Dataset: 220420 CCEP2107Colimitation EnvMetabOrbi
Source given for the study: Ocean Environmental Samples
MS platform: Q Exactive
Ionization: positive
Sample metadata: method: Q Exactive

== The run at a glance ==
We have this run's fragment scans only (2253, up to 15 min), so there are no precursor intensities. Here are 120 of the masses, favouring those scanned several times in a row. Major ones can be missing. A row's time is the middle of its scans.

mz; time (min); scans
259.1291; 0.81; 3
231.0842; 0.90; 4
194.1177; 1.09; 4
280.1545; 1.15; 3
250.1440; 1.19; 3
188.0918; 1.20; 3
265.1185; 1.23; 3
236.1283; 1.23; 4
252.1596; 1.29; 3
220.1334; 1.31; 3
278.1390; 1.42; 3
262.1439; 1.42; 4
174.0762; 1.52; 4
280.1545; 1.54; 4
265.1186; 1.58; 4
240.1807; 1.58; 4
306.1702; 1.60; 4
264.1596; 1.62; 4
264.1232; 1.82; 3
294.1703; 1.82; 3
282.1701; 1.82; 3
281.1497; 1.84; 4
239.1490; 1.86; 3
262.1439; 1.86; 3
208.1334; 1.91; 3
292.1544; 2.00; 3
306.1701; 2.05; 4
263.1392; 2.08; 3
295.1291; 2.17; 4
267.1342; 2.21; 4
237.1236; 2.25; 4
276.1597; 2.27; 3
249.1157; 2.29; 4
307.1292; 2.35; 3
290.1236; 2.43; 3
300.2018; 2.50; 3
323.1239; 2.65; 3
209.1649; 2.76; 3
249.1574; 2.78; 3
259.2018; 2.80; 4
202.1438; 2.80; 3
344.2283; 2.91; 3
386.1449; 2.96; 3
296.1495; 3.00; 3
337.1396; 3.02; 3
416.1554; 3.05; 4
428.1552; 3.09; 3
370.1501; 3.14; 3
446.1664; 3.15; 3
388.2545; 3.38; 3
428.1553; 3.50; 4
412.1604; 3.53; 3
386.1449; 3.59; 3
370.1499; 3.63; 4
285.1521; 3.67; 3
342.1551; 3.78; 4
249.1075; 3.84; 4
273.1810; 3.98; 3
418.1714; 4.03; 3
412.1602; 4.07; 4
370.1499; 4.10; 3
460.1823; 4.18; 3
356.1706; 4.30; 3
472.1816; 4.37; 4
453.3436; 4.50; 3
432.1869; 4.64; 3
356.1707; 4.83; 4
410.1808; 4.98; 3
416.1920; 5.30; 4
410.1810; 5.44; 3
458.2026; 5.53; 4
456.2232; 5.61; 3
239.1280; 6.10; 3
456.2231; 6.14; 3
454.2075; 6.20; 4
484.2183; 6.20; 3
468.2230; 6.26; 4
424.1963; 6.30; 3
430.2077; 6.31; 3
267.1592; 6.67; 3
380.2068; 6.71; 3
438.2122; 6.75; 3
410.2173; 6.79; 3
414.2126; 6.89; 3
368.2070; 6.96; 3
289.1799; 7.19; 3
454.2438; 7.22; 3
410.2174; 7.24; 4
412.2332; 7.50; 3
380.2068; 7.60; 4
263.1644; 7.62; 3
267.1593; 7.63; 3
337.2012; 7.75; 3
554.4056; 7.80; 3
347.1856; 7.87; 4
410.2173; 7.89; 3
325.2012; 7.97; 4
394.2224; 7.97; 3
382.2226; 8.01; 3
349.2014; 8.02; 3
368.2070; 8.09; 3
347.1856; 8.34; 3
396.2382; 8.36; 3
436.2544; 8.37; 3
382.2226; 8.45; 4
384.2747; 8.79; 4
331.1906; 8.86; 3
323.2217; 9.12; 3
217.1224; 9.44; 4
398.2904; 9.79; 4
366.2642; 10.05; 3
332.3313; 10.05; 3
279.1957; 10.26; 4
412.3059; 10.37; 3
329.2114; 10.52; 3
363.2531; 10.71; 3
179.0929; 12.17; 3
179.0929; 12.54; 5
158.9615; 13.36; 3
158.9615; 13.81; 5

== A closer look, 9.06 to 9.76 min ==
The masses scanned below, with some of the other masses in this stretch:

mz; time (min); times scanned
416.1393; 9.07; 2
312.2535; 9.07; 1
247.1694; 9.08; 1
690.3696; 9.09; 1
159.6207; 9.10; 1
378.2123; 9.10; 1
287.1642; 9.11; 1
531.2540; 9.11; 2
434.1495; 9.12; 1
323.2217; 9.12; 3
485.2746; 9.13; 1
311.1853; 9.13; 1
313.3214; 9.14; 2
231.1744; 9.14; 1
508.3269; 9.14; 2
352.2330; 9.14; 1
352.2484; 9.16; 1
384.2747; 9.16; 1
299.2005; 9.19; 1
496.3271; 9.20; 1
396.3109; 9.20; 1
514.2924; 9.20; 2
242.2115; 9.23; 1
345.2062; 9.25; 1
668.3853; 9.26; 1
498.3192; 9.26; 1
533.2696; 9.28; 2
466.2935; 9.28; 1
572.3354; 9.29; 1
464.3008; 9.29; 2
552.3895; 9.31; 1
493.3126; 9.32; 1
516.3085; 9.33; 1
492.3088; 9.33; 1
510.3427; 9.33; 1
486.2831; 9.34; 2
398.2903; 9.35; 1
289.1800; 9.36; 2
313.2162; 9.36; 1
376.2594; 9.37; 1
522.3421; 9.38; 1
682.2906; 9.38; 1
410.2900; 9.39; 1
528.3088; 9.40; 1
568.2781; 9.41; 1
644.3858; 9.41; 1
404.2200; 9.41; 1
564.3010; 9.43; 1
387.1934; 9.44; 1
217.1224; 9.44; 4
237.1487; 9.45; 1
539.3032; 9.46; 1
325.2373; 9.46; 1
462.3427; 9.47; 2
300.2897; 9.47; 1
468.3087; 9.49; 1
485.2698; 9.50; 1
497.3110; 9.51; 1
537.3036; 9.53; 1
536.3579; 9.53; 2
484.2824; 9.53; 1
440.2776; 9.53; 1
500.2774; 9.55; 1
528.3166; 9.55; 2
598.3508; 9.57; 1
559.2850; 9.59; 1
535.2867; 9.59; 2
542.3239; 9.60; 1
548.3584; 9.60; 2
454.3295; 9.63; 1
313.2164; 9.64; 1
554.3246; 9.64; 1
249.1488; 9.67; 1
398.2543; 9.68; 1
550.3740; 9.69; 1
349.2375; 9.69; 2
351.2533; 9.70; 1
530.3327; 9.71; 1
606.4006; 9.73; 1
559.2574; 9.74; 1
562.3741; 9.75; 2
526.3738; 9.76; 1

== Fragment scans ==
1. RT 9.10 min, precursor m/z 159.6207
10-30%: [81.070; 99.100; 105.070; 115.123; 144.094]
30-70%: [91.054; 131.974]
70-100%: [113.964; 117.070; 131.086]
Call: No formula scored well. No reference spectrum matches.

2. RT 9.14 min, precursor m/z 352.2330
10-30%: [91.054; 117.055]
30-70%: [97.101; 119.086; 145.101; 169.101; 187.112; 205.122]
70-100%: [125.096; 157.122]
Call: C16H34NO7+; most likely C16H30O7 as [M+NH4]+. No structure assigned. This scan alone may not settle the call. Estimated probability 0.92.
Annotated peaks:
m/z 91.054 C7H7+
m/z 97.101 C7H13+
m/z 117.055 C5H9O3+
m/z 119.086 C9H11+
m/z 125.096 C8H13O+
m/z 157.122 C9H17O2+ (C7H17NO5 lost)
m/z 169.101 C13H13+
m/z 187.112 C13H15O+
m/z 205.122 C13H17O2+

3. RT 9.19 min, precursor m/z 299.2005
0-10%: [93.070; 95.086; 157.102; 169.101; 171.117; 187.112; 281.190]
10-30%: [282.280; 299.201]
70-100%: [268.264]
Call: Ion formula C20H27O2+; adduct and structure open. Much of the strong signal is not assigned to this ion.

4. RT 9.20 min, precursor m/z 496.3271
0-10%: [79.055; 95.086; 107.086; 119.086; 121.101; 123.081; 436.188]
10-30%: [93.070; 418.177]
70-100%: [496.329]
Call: Ion formula C27H46NO7+; adduct and structure open. Estimated probability 0.97.
Annotated peaks:
m/z 79.055 C6H7+
m/z 93.070 C7H9+
m/z 95.086 C7H11+
m/z 107.086 C8H11+
m/z 119.086 C9H11+
m/z 121.101 C9H13+
m/z 123.081 C8H11O+
m/z 496.329 precursor

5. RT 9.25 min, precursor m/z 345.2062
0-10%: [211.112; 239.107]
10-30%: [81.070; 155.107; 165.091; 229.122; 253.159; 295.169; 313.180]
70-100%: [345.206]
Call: Ion formula C21H29O4+; adduct and structure open. Estimated probability 1.00.
Annotated peaks:
m/z 81.070 C6H9+
m/z 155.107 C9H15O2+ (C12H14O2 lost)
m/z 165.091 C10H13O2+ (C11H16O2 lost)
m/z 211.112 C15H15O+ (C6H14O3 lost)
m/z 229.122 C15H17O2+ (C6H12O2 lost)
m/z 253.159 C18H21O+ (C3H8O3 lost)
m/z 295.169 C20H23O2+
m/z 313.180 C20H25O3+ (CH4O lost)
m/z 345.206 precursor

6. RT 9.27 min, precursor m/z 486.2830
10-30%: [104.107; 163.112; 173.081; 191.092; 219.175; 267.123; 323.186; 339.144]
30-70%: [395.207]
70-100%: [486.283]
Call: Ion formula C26H41NNaO6+; adduct and structure open. This ion alone may not settle the call. Estimated probability 0.98.
Annotated peaks:
m/z 104.107 C5H14NO+
m/z 163.112 C11H15O+
m/z 173.081 C8H13O4+
m/z 191.092 C8H15O5+
m/z 219.175 C15H23O+
m/z 267.123 C14H19O5+
m/z 323.186 C18H27O5+ (C8H14NNaO lost)
m/z 486.283 precursor

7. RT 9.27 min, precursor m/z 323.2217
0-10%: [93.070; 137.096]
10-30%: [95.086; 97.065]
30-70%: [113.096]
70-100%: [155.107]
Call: Tentative composition C19H31O4+. Estimated probability 0.80.
Annotated peaks:
m/z 93.070 C7H9+
m/z 95.086 C7H11+
m/z 97.065 C6H9O+
m/z 113.096 C7H13O+
m/z 155.107 C9H15O2+ (C10H16O2 lost)

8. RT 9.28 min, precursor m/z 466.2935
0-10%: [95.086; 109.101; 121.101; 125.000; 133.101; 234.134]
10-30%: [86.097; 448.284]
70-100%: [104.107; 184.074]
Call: Lipid: LPC 14:1 (C22H44NO7P, [M+H]+).
Annotated peaks:
m/z 86.097 C5H12N+
m/z 95.086 C7H11+
m/z 104.107 C5H14NO+
m/z 109.101 C8H13+
m/z 121.101 C9H13+
m/z 125.000 C2H6O4P+
m/z 184.074 C5H15NO4P+

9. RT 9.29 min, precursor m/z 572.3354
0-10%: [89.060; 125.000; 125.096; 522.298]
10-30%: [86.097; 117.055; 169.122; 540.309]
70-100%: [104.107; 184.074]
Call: Tentative composition C29H51NO8P+.
Annotated peaks:
m/z 86.097 C5H12N+
m/z 104.107 C5H14NO+
m/z 117.055 C5H9O3+
m/z 125.000 C2H6O4P+
m/z 169.122 C10H17O2+
m/z 184.074 C5H15NO4P+
m/z 522.298 C28H45NO6P+
m/z 540.309 C28H47NO7P+ (CH4O lost)

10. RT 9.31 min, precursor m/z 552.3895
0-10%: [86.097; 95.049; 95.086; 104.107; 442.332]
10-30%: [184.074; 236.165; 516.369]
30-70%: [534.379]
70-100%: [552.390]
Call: Precursor loses H2O to 534.379, 2 H2O to 516.369. Low-mass fragments fit 104.107 C5H14NO+, 95.086 C7H11+, 95.049 C6H7O+, 86.097 C5H12N+. Often a marker: 104.107 (choline); isomers are possible. No formula scored well. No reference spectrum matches.

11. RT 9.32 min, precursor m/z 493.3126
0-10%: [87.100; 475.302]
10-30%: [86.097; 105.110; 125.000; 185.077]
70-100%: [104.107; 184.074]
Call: A weak lead: LPC 16:2, C24H46NO7P, [M+H]+. What was isolated is the M+1 isotope of that ion. Estimated probability 0.62.

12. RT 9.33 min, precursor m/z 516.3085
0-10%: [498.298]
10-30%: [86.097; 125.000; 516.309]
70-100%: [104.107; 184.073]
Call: Lipid: LPC 18:4 (C26H46NO7P, [M+H]+).
Annotated peaks:
m/z 86.097 C5H12N+
m/z 104.107 C5H14NO+
m/z 125.000 C2H6O4P+
m/z 184.073 C5H15NO4P+
m/z 498.298 C26H45NO6P+ (H2O lost)
m/z 516.309 precursor

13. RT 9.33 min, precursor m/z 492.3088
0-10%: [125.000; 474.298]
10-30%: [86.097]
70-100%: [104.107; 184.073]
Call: LPC 16:2, C24H46NO7P, [M+H]+; lysophosphatidylcholine by its class-specific fragments. The chain is known only by its carbons and double bonds.
Annotated peaks:
m/z 86.097 C5H12N+
m/z 104.107 C5H14NO+
m/z 125.000 C2H6O4P+
m/z 184.073 C5H15NO4P+
m/z 474.298 C24H45NO6P+ (H2O lost)

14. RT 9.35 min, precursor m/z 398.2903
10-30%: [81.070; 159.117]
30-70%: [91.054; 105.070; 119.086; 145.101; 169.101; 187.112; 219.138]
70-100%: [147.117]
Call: C22H40NO5+; most likely C22H36O5 as [M+NH4]+. No structure assigned. Estimated probability 0.97.
Annotated peaks:
m/z 81.070 C6H9+
m/z 91.054 C7H7+
m/z 105.070 C8H9+
m/z 119.086 C9H11+
m/z 147.117 C11H15+
m/z 159.117 C12H15+
m/z 169.101 C13H13+
m/z 187.112 C13H15O+

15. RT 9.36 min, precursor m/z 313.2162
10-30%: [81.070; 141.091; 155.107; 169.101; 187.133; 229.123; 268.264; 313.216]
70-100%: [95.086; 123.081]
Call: Ion formula C21H29O2+; adduct and structure open. Estimated probability 1.00.
Annotated peaks:
m/z 81.070 C6H9+
m/z 95.086 C7H11+
m/z 123.081 C8H11O+ (C13H18O lost)
m/z 141.091 C8H13O2+ (C13H16 lost)
m/z 155.107 C9H15O2+ (C12H14 lost)
m/z 169.101 C13H13+ (C8H16O2 lost)
m/z 229.123 C15H17O2+ (C6H12 lost)
m/z 313.216 precursor

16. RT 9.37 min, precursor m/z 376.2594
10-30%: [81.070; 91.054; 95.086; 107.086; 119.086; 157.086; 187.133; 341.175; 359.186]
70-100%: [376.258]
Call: C21H34N3O3+; most likely C21H33N3O3 as [M+H]+. No structure assigned. Estimated probability 0.91. Likely class: Benzene and substituted derivatives. This scan alone may not settle the call.
Candidates for C21H33N3O3 [M+H]+, with the chance of each:
CC(C)(C)C(=O)Nc1cc(NC(=O)C(C)(C)C)cc(NC(=O)C(C)(C)C)c1: 15%
something else: 85%
Annotated peaks:
m/z 81.070 C6H9+
m/z 91.054 C7H7+
m/z 95.086 C7H11+
m/z 107.086 C8H11+
m/z 119.086 C9H11+
m/z 157.086 C8H13O3+
m/z 187.133 C10H19O3+ (C11H15N3 lost)
m/z 376.258 precursor

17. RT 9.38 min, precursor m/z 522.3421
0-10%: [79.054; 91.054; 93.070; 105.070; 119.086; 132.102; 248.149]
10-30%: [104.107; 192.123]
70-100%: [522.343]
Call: Tentative composition C29H48NO7+. Estimated probability 0.75.
Annotated peaks:
m/z 79.054 C6H7+
m/z 91.054 C7H7+
m/z 93.070 C7H9+
m/z 104.107 C5H14NO+
m/z 105.070 C8H9+
m/z 119.086 C9H11+
m/z 132.102 C6H14NO2+
m/z 192.123 C8H18NO4+
m/z 248.149 C11H22NO5+
m/z 522.343 precursor

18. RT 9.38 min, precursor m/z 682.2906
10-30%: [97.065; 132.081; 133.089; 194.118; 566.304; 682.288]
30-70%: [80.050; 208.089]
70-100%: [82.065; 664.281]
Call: Precursor loses H2O to 664.281. Low-mass fragments fit 132.081 C9H10N+, 97.065 C6H9O+, 82.065 C5H8N+, 80.050 C5H6N+. No formula scored well. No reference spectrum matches.

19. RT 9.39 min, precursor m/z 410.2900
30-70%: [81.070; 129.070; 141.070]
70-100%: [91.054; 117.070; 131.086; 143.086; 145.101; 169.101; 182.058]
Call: C23H40NO5+; most likely C23H36O5 as [M+NH4]+. No structure assigned. Estimated probability 0.94.
Annotated peaks:
m/z 81.070 C6H9+
m/z 91.054 C7H7+
m/z 117.070 C9H9+
m/z 129.070 C10H9+
m/z 131.086 C10H11+
m/z 141.070 C11H9+
m/z 143.086 C11H11+
m/z 169.101 C13H13+
m/z 182.058 C9H10O4+•

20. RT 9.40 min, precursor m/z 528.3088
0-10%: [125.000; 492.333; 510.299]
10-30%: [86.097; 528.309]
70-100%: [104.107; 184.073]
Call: Level 3: LPC 19:5 | C27H46NO7P | [M+H]+.
Annotated peaks:
m/z 86.097 C5H12N+
m/z 104.107 C5H14NO+
m/z 125.000 C2H6O4P+
m/z 184.073 C5H15NO4P+
m/z 510.299 C27H45NO6P+ (H2O lost)
m/z 528.309 precursor

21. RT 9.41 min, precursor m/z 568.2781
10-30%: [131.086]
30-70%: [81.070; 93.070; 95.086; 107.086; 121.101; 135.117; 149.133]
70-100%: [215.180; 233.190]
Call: A weak lead: SQMG 16:3, C25H42O11S, [M+NH4]+. Estimated probability 0.71.
Annotated peaks:
m/z 81.070 C6H9+
m/z 93.070 C7H9+
m/z 95.086 C7H11+
m/z 107.086 C8H11+
m/z 121.101 C9H13+
m/z 131.086 C10H11+
m/z 135.117 C10H15+
m/z 149.133 C11H17+
m/z 215.180 C16H23+
m/z 233.190 C16H25O+

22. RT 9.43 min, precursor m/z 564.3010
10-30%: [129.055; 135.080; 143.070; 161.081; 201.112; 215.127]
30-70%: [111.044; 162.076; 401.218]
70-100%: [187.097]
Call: Ion formula C26H46NO12+; adduct and structure open. Estimated probability 0.99. Likely class: Carboxylic acids and derivatives.
Annotated peaks:
m/z 111.044 C6H7O2+
m/z 129.055 C6H9O3+
m/z 135.080 C9H11O+
m/z 143.070 C7H11O3+
m/z 161.081 C7H13O4+
m/z 162.076 C6H12NO4+
m/z 187.097 C9H15O4+
m/z 201.112 C10H17O4+
m/z 215.127 C11H19O4+
m/z 401.218 C20H33O8+ (C6H13NO4 lost)

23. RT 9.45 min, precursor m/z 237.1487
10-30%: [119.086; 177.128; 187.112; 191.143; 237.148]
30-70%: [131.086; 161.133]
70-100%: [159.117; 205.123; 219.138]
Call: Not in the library, but it fragments like Methyl jasmonate (CCC=CCC1C(=O)CCC1CC(=O)OC) offset by +12.0000 = +C. (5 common, 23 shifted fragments) That gives C14H20O3 ([M+H]+). The formula is firmer than the structure.
Annotated peaks:
m/z 119.086 C9H11+ (C5H10O3 lost)
m/z 131.086 C10H11+ (C4H10O3 lost)
m/z 159.117 C12H15+ (C2H6O3 lost)
m/z 161.133 C12H17+ (C2H4O3 lost)
m/z 177.128 C12H17O+ (C2H4O2 lost)
m/z 187.112 C13H15O+
m/z 205.123 C13H17O2+ (CH4O lost)
m/z 219.138 C14H19O2+ (H2O lost)
m/z 237.148 precursor

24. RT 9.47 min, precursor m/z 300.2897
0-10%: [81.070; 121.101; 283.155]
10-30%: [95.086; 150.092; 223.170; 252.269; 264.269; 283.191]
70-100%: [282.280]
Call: C18H38NO2+; most likely C18H37NO2 as [M+H]+. No structure assigned. Estimated probability 1.00.
Annotated peaks:
m/z 81.070 C6H9+
m/z 95.086 C7H11+
m/z 121.101 C9H13+
m/z 252.269 C17H34N+ (CH4O2 lost)
m/z 264.269 C18H34N+ (2 H2O lost)
m/z 282.280 C18H36NO+ (H2O lost)

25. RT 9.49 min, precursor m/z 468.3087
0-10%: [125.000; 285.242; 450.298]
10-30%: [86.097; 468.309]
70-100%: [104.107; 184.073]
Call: [M+H]+ of LPC 14:0, C22H46NO7P (rule-based lipid annotation).
Annotated peaks:
m/z 86.097 C5H12N+
m/z 104.107 C5H14NO+
m/z 125.000 C2H6O4P+
m/z 184.073 C5H15NO4P+
m/z 450.298 C22H45NO6P+ (H2O lost)
m/z 468.309 precursor

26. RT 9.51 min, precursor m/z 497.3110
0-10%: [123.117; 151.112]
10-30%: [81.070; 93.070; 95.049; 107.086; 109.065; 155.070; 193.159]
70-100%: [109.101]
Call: C27H45O8+; most likely C27H44O8 as [M+H]+. No structure assigned. Estimated probability 0.85.
Annotated peaks:
m/z 81.070 C6H9+
m/z 93.070 C7H9+
m/z 95.049 C6H7O+
m/z 107.086 C8H11+
m/z 109.065 C7H9O+
m/z 109.101 C8H13+
m/z 123.117 C9H15+
m/z 151.112 C10H15O+
m/z 155.070 C8H11O3+
m/z 193.159 C13H21O+

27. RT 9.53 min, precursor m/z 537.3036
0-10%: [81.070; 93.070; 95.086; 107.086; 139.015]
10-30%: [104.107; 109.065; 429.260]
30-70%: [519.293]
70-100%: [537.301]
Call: C27H46NaO9+; most likely C27H46O9 as [M+Na]+. No structure assigned. Estimated probability 0.98.
Annotated peaks:
m/z 81.070 C6H9+
m/z 93.070 C7H9+
m/z 95.086 C7H11+
m/z 107.086 C8H11+
m/z 109.065 C7H9O+
m/z 519.293 C27H44NaO8+ (H2O lost)
m/z 537.301 precursor

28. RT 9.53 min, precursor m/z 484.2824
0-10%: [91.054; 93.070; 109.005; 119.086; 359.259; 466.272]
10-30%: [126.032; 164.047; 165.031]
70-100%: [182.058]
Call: Formula candidates: C25H43NO6P+ 0.90. The first would be C25H42NO6P as [M+H]+. Under C25H43NO6P+: fragment formulas: 466.272 C25H41NO5P+, 359.259 C23H35O3+, 182.058 C5H13NO4P+, 165.031 C5H10O4P+, 164.047 C5H11NO3P+, 126.032 C2H9NO3P+, 119.086 C9H11+, 109.005 C2H6O3P+, 93.070 C7H9+, 91.054 C7H7+. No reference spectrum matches.

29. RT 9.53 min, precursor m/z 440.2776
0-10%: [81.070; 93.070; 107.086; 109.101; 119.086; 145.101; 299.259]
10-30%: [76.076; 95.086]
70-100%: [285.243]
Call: Ion formula C20H43NO7P+; adduct and structure open. Possibly formed in the source. Estimated probability 0.92.
Annotated peaks:
m/z 76.076 C3H10NO+
m/z 81.070 C6H9+
m/z 93.070 C7H9+
m/z 95.086 C7H11+
m/z 107.086 C8H11+
m/z 109.101 C8H13+
m/z 119.086 C9H11+
m/z 285.243 C17H33O3+ (C3H10NO4P lost)
m/z 299.259 C18H35O3+ (C2H8NO4P lost)

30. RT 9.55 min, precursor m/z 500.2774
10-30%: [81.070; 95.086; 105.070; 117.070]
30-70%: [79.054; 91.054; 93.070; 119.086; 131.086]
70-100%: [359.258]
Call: Lipid: LPE 20:5 (C25H42NO7P, [M+H]+).
Annotated peaks:
m/z 79.054 C6H7+
m/z 81.070 C6H9+
m/z 91.054 C7H7+
m/z 93.070 C7H9+
m/z 95.086 C7H11+
m/z 105.070 C8H9+
m/z 117.070 C9H9+
m/z 119.086 C9H11+
m/z 131.086 C10H11+
m/z 359.258 C23H35O3+ (C2H8NO4P lost)

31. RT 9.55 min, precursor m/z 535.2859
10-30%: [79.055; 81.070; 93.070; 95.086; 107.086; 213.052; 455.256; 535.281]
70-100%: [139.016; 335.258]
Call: Tentative composition C27H44NaO9+. This ion alone may not settle the call. Estimated probability 0.55.
Annotated peaks:
m/z 79.055 C6H7+
m/z 81.070 C6H9+
m/z 93.070 C7H9+
m/z 95.086 C7H11+
m/z 107.086 C8H11+
m/z 213.052 C11H10NaO3+
m/z 335.258 C21H35O3+

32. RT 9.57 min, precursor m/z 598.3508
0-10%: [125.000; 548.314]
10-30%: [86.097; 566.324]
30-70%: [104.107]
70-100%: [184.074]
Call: Tentative composition C31H53NO8P+.
Annotated peaks:
m/z 86.097 C5H12N+
m/z 104.107 C5H14NO+
m/z 125.000 C2H6O4P+
m/z 184.074 C5H15NO4P+
m/z 548.314 C30H47NO6P+
m/z 566.324 C30H49NO7P+ (CH4O lost)

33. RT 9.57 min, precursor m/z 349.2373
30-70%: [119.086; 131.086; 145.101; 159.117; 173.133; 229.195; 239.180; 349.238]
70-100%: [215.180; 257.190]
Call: Ion formula C21H33O4+; adduct and structure open. Estimated probability 1.00.
Annotated peaks:
m/z 119.086 C9H11+
m/z 131.086 C10H11+
m/z 159.117 C12H15+ (C9H18O4 lost)
m/z 173.133 C13H17+ (C8H16O4 lost)
m/z 215.180 C16H23+ (C5H10O4 lost)
m/z 229.195 C17H25+ (C4H8O4 lost)
m/z 239.180 C18H23+
m/z 257.190 C18H25O+ (C3H8O3 lost)
m/z 349.238 precursor

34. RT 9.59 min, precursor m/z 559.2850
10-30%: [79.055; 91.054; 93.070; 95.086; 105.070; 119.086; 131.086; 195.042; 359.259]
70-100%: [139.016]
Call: Elutes with scan 27, and together they fit one molecule, C27H46O9, as [M+Na]+ there and [M+2Na-H]+ here. From this scan alone: Tentative composition C28H48O7PS+. Estimated probability 0.85.
Annotated peaks:
m/z 79.055 C6H7+
m/z 91.054 C7H7+
m/z 93.070 C7H9+
m/z 95.086 C7H11+
m/z 105.070 C8H9+
m/z 119.086 C9H11+
m/z 131.086 C10H11+
m/z 139.016 C3H8O4P+
m/z 195.042 C6H12O5P+
m/z 359.259 C23H35O3+

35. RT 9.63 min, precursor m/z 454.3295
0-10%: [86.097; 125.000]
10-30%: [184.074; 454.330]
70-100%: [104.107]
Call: A weak lead: LPC O-14:0, C22H48NO6P, [M+H]+. Estimated probability 0.54.
Annotated peaks:
m/z 86.097 C5H12N+
m/z 104.107 C5H14NO+
m/z 125.000 C2H6O4P+
m/z 184.074 C5H15NO4P+
m/z 454.330 precursor

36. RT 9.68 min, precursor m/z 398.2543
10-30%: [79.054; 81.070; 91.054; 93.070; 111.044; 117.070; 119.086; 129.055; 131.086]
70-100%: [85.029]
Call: C21H36NO6+; most likely C21H32O6 as [M+NH4]+. No structure assigned. Estimated probability 0.86.
Annotated peaks:
m/z 79.054 C6H7+
m/z 81.070 C6H9+
m/z 85.029 C4H5O2+
m/z 91.054 C7H7+
m/z 93.070 C7H9+
m/z 111.044 C6H7O2+
m/z 117.070 C9H9+
m/z 119.086 C9H11+
m/z 129.055 C6H9O3+
m/z 131.086 C10H11+

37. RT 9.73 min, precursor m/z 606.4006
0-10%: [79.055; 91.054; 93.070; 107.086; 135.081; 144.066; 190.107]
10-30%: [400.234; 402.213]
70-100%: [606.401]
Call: Tentative composition C34H56NO8+. Estimated probability 0.61.
Annotated peaks:
m/z 79.055 C6H7+
m/z 91.054 C7H7+
m/z 93.070 C7H9+
m/z 107.086 C8H11+
m/z 135.081 C9H11O+
m/z 144.066 C6H10NO3+
m/z 190.107 C8H16NO4+
m/z 400.234 C20H34NO7+
m/z 402.213 C19H32NO8+
m/z 606.401 precursor

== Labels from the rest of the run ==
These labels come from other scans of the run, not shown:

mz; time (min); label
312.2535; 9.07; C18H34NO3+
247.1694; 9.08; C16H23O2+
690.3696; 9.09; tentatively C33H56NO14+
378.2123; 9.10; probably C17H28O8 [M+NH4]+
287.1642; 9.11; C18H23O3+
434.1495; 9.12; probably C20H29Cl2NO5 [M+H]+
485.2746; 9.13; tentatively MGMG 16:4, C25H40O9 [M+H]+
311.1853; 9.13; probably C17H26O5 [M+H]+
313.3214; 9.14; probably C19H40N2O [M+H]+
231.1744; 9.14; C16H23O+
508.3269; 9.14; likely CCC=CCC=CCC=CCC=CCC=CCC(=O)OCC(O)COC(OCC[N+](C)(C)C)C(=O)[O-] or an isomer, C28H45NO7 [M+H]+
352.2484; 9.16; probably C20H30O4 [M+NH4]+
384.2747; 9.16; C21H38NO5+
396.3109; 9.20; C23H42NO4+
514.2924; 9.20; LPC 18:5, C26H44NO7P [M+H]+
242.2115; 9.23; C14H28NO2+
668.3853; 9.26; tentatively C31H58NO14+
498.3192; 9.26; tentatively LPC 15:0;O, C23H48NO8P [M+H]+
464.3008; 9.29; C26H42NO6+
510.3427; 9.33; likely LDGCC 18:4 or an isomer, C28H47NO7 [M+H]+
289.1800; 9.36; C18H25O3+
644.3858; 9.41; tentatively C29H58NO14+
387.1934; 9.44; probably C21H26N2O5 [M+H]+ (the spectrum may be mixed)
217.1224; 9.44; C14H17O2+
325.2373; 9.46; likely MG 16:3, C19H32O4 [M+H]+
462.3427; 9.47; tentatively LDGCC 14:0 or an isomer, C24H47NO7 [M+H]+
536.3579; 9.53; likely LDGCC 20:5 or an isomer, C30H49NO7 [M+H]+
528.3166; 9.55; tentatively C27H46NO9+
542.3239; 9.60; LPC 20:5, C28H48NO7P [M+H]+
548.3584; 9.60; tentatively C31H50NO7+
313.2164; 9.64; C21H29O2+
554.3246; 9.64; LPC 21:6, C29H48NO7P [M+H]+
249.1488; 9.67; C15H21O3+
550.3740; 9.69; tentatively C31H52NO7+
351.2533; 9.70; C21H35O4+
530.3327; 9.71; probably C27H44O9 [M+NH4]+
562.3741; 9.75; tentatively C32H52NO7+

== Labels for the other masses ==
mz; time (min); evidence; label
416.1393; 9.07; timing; probably [M+H-H2O]+ of the molecule that gives 434.1495 (C20H29Cl2NO5)
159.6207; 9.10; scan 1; no label
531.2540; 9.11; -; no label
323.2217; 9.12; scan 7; tentatively C19H31O4+
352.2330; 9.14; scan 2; probably C16H30O7 [M+NH4]+
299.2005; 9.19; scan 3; probably C20H27O2+ (the spectrum may be mixed)
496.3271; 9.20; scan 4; C27H46NO7+
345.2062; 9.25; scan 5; C21H29O4+
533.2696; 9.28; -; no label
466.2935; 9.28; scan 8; LPC 14:1, C22H44NO7P [M+H]+
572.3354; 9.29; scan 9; tentatively C29H51NO8P+
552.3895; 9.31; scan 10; no label
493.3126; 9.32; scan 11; perhaps an isotope peak of C24H47NO7P+
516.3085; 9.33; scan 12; LPC 18:4, C26H46NO7P [M+H]+
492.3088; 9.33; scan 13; LPC 16:2, C24H46NO7P [M+H]+
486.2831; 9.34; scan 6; probably C26H41NNaO6+
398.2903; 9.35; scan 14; probably C22H36O5 [M+NH4]+
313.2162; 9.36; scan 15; C21H29O2+
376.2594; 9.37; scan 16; probably C21H33N3O3 [M+H]+
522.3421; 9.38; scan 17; tentatively C29H48NO7+
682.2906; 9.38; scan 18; no label
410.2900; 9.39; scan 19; probably C23H36O5 [M+NH4]+
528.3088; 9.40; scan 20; LPC 19:5, C27H46NO7P [M+H]+
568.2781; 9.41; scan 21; tentatively SQMG 16:3, C25H42O11S [M+NH4]+
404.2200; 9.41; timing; probably [M+NH4]+ of the molecule that gives 387.1934 (C21H26N2O5)
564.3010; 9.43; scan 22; C26H46NO12+
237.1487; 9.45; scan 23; probably C14H20O3 [M+H]+
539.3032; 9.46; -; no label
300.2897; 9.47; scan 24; probably C18H37NO2 [M+H]+
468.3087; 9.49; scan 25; LPC 14:0, C22H46NO7P [M+H]+
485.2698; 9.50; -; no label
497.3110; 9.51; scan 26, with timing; probably [M+H-H2O]+ of the molecule that gives 537.3036 (C27H46O9)
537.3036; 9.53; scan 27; probably C27H46O9 [M+Na]+
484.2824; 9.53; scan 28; no label
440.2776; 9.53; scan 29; probably C20H43NO7P+
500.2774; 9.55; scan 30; LPE 20:5, C25H42NO7P [M+H]+
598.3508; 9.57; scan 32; tentatively C31H53NO8P+
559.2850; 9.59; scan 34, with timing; tentatively C28H48O7PS+, though it may just be [M+2Na-H]+ of the molecule that gives 537.3036 (C27H46O9)
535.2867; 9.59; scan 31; tentatively C27H44NaO9+
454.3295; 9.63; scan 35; tentatively LPC O-14:0, C22H48NO6P [M+H]+
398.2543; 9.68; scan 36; probably C21H32O6 [M+NH4]+
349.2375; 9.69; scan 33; C21H33O4+
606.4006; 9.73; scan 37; tentatively C34H56NO8+
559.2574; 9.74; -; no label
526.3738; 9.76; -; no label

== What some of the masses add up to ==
- At 9.12 min, 2 masses probably come from one molecule, C20H29Cl2NO5: 434.1495 [M+H]+ and 416.1393 [M+H-H2O]+.
- At 9.44 min, 2 masses probably come from one molecule, C21H26N2O5: 387.1934 [M+H]+ and 404.2200 [M+NH4]+.
- At 9.53 min, 2 masses probably come from one molecule, C27H46O9: 537.3036 [M+Na]+ and 497.3110 [M+H-H2O]+.